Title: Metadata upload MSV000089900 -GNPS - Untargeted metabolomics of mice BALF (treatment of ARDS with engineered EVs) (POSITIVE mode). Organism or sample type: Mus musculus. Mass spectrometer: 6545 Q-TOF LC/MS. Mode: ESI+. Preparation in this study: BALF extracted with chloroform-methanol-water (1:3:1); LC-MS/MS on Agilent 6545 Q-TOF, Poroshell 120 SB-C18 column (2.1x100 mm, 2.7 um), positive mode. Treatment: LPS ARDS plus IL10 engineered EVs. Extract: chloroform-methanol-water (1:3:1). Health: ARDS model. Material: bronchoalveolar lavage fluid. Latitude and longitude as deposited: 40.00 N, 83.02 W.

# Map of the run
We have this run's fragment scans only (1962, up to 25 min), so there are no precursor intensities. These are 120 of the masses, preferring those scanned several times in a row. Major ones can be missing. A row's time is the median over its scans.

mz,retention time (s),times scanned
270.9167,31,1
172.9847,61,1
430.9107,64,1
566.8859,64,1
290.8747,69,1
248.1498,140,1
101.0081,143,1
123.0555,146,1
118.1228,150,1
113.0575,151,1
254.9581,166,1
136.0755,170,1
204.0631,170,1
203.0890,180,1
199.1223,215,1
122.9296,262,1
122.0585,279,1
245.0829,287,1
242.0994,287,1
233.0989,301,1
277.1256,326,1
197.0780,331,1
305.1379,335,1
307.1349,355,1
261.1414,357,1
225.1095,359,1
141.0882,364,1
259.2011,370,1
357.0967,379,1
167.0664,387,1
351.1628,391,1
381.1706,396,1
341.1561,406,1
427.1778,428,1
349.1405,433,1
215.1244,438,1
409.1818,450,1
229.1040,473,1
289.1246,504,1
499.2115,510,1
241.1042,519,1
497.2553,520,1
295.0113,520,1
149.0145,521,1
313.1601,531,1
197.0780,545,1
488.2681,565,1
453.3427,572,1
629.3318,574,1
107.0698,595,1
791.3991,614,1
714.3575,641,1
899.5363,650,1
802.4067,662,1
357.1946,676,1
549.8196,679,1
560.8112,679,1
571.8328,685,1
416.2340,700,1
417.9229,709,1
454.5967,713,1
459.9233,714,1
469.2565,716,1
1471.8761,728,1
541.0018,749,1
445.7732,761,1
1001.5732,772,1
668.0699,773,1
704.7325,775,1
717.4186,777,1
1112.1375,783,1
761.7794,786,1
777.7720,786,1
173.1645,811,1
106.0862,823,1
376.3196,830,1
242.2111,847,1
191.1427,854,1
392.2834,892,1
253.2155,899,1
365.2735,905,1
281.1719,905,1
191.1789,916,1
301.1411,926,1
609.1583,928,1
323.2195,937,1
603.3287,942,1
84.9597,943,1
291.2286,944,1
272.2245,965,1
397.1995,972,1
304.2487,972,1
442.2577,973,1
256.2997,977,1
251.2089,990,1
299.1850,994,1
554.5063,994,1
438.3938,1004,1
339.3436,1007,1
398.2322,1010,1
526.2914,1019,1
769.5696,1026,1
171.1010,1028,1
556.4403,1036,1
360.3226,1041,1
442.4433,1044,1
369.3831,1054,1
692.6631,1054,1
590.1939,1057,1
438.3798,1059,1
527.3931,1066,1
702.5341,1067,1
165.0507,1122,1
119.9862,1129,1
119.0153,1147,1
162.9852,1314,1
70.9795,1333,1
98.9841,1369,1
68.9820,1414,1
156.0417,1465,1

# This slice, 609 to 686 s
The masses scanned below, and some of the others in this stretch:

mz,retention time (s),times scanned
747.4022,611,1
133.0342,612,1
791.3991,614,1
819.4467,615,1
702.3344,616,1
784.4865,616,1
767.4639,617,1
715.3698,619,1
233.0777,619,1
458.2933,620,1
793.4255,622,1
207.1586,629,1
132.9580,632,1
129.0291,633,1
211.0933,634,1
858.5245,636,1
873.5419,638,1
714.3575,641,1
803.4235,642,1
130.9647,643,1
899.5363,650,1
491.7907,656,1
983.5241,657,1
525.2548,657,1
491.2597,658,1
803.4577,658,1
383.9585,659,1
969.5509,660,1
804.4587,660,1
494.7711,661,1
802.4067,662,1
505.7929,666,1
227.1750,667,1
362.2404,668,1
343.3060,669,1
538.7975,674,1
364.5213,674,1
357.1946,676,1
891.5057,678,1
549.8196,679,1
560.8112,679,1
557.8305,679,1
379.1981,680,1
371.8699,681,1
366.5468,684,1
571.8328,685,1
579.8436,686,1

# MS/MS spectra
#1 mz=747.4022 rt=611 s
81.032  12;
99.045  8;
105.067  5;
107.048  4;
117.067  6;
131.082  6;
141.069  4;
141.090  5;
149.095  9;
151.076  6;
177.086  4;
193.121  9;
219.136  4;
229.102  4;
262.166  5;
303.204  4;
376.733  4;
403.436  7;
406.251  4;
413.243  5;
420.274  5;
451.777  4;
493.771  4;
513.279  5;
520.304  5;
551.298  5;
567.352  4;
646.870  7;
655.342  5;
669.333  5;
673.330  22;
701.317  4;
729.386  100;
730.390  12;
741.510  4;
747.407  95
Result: Mass differences fit H2O to 729.386. Formula: undetermined. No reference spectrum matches.

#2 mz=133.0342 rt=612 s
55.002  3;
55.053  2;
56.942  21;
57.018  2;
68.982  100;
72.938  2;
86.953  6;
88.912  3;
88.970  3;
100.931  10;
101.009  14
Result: Probably not a sample metabolite as such: magnesium adduct ion, MgC3H9O4+. (p = 0.74)

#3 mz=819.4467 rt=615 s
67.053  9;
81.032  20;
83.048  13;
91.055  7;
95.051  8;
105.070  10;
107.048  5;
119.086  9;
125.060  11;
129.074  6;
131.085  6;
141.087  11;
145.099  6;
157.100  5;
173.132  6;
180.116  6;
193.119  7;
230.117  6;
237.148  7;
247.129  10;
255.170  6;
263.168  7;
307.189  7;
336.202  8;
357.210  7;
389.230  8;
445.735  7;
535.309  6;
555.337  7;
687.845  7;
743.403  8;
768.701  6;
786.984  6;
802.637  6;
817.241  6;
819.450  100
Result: Formula: undetermined. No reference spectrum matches.

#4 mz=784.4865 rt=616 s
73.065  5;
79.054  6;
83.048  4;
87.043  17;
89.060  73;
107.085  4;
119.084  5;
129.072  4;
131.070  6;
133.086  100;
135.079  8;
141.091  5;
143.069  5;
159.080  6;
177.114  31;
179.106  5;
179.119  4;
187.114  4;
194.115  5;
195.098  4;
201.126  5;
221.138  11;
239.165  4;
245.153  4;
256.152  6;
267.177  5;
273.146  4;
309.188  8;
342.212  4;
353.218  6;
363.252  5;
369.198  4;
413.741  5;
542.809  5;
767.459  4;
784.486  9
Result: Best ion formula, uncertain: C34H74NO18+. (p = 0.75).
Annotated peaks:
  m/z 73.065 C4H9O+
  m/z 79.054 C6H7+
  m/z 87.043 C4H7O2+
  m/z 89.060 C4H9O2+
  m/z 107.085 C8H11+
  m/z 119.084 C9H11+
  m/z 131.070 C6H11O3+
  m/z 133.086 C6H13O3+
  m/z 135.079 C9H11O+
  m/z 141.091 C8H13O2+
  m/z 143.069 C7H11O3+
  m/z 159.080 C11H11O+
  m/z 179.106 C11H15O2+
  m/z 194.115 C11H16NO2+
  m/z 201.126 C14H17O+
  m/z 221.138 C10H21O5+
  m/z 239.165 C14H23O3+
  m/z 245.153 C16H21O2+
  m/z 256.152 C13H22NO4+
  m/z 267.177 C12H27O6+
  m/z 273.146 C17H21O3+
  m/z 309.188 C14H29O7+
  m/z 353.218 C16H33O8+
  m/z 363.252 C22H35O4+
  m/z 767.459 C34H71O18+ loss of NH3
  m/z 784.486 C34H74NO18+ (precursor)

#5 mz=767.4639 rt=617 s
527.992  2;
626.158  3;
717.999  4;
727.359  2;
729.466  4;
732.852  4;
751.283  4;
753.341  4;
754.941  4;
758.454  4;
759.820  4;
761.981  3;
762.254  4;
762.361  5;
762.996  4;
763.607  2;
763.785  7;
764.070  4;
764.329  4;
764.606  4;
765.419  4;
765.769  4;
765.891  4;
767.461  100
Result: Best ion formula, uncertain: C34H71O18+. A better scan would help confirm this.

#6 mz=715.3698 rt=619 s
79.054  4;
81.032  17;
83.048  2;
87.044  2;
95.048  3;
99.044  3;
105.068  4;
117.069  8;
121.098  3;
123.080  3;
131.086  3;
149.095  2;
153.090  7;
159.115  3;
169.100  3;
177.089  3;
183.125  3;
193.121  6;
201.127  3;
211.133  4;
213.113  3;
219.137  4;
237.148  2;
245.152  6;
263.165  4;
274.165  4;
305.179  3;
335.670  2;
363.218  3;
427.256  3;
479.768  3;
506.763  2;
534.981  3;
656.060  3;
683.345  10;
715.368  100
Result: Mass differences fit CH4O to 683.345. Formula: undetermined. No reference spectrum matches.

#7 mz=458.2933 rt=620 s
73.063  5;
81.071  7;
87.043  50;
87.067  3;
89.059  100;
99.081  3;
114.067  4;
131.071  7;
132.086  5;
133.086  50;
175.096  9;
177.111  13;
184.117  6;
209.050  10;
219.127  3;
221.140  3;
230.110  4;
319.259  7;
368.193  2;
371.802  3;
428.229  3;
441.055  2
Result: Likely formula C20H40O10 ([M+NH4]+, ion C20H44NO10+). (p = 0.89). Likely class: Organooxygen compounds.
Annotated peaks:
  m/z 73.063 C4H9O+
  m/z 87.043 C4H7O2+
  m/z 89.059 C4H9O2+
  m/z 131.071 C6H11O3+
  m/z 133.086 C6H13O3+
  m/z 175.096 C8H15O4+
  m/z 177.111 C8H17O4+
Ranked candidates:
  15% 1,4,7,10,13,16,19,22,25,28-decaoxacyclotriacontane, C1COCCOCCOCCOCCOCCOCCOCCOCCOCCO1 as [M+NH4]+
  11% NCCOCCOCCOCCOCCOCCOCCOCCOCCOCCO as [M+H]+
  8% C=COCCOCCOCCOCCOCCOCCOCCOCCOCCO as [M+NH4]+ (in silico)
  66% not listed

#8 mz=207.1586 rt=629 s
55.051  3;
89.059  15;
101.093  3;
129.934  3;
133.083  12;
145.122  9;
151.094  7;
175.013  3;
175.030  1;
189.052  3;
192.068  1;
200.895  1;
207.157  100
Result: Composition C10H23O4+; not identified further. A better scan would help confirm this.

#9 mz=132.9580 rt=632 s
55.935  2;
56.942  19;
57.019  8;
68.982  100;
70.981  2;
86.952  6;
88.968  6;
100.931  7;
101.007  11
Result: Likely inorganic or metal-containing ion. (p = 0.80)

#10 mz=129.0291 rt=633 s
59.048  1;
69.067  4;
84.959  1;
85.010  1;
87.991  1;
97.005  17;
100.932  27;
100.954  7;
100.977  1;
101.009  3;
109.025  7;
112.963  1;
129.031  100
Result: Likely inorganic or metal-containing ion. A better scan would help confirm this. (p = 0.60)

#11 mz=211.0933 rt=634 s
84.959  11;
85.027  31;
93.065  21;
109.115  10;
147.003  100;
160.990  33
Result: Composition C9H16NaO4+; not identified further. This ion alone may not settle the call. Some main peaks are unassigned, so the spectrum may be mixed.

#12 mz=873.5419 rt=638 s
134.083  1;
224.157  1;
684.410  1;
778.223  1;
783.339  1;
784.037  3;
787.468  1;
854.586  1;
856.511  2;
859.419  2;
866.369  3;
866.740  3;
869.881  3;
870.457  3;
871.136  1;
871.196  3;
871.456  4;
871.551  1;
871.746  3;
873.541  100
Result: Best ion formula, uncertain: C38H82NO20+. What was isolated is the M+1 isotope of that ion.

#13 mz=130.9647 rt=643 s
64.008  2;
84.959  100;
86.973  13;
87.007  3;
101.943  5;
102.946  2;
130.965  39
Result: Likely inorganic or metal-containing ion. A better scan would help confirm this. (p = 0.74)

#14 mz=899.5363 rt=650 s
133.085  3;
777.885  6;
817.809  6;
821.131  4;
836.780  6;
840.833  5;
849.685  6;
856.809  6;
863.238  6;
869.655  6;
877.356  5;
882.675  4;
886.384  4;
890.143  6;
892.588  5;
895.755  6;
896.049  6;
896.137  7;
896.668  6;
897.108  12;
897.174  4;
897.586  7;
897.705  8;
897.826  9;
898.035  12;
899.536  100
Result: Best ion formula, uncertain: C40H83O21+. This ion alone may not settle the call.

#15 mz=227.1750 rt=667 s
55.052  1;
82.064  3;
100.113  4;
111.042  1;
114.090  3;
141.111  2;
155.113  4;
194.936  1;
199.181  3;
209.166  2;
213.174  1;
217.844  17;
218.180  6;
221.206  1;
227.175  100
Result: Best ion formula, uncertain: C12H23N2O2+.

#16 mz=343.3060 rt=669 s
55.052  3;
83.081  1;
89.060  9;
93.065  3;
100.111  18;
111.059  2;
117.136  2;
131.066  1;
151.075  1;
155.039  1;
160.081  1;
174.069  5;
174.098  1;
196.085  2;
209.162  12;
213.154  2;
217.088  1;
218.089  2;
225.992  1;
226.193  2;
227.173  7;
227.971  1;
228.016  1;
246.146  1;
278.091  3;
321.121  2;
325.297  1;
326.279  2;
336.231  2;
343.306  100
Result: Tentatively N,N'-bis(6-aminohexyl)hexanediamide, NCCCCCCNC(=O)CCCCC(=O)NCCCCCCN (C18H38N4O2, [M+H]+). A better scan would help confirm this. (p = 0.53).
Annotated peaks:
  m/z 93.065 C2H9N2O2+
  m/z 100.111 C6H14N+
  m/z 151.075 C9H11O2+
  m/z 227.173 C12H23N2O2+
  m/z 325.297 C18H37N4O+ loss of H2O
  m/z 326.279 C18H36N3O2+ loss of NH3
  m/z 343.306 C18H39N4O2+ (precursor)
Ranked candidates for C18H38N4O2 [M+H]+:
  53% N,N'-bis(6-aminohexyl)hexanediamide, NCCCCCCNC(=O)CCCCC(=O)NCCCCCCN
  47% not listed

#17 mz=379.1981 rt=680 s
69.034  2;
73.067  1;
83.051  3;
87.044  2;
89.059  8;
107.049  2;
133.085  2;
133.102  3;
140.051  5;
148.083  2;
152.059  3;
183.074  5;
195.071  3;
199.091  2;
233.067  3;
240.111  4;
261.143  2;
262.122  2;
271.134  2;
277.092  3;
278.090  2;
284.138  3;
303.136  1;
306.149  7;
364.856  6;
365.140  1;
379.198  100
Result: Formula: undetermined. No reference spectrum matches.

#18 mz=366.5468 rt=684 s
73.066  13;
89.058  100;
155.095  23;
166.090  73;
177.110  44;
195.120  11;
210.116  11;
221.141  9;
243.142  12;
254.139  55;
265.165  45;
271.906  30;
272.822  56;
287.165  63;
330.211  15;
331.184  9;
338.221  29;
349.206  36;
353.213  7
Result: Formula: undetermined. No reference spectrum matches.

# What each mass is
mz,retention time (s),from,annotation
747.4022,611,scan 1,not assigned
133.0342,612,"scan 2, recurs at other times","probably a magnesium adduct ion (perhaps background, or a peak's tail)"
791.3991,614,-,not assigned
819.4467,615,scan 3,not assigned
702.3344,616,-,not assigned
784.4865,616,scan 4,tentatively C34H74NO18+
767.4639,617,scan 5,tentatively C34H71O18+
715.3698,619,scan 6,not assigned
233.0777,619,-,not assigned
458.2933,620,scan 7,probably C20H40O10 [M+NH4]+
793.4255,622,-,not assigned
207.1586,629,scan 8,probably C10H23O4+
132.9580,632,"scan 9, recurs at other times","probably an inorganic or metal-containing ion (perhaps background, or a peak's tail)"
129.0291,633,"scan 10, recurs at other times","probably an inorganic or metal-containing ion (perhaps background, or a peak's tail)"
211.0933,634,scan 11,probably C9H16NaO4+ (the spectrum may be mixed)
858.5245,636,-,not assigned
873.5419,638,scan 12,perhaps an isotope peak of C38H82NO20+
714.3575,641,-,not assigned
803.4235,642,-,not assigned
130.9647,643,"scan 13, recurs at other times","probably an inorganic or metal-containing ion (perhaps background, or a peak's tail)"
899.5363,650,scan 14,tentatively C40H83O21+
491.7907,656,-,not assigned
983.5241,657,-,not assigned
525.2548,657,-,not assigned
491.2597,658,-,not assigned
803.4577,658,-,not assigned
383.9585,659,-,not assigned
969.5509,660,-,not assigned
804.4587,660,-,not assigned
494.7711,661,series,"likely a PEG-type polymer or detergent, one of a series with steps of C2H4O"
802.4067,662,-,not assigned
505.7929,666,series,"likely a PEG-type polymer or detergent, one of a series with steps of C2H4O"
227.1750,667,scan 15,tentatively C12H23N2O2+
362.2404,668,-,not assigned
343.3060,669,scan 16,"tentatively N,N'-bis(6-aminohexyl)hexanediamide, C18H38N4O2 [M+H]+, usually a lab contaminant"
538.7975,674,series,"likely a PEG-type polymer or detergent, one of a series with steps of C2H4O"
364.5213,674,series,"likely a PEG-type polymer or detergent, one of a series with steps of C2H4O"
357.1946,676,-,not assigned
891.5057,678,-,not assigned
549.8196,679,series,"likely a PEG-type polymer or detergent, one of a series with steps of C2H4O"
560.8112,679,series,"likely a PEG-type polymer or detergent, one of a series with steps of C2H4O"
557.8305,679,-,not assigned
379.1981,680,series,"likely a PEG-type polymer or detergent, one of a series with steps of C2H4O"
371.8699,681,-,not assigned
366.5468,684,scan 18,not assigned
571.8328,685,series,"likely a PEG-type polymer or detergent, one of a series with steps of C2H4O"
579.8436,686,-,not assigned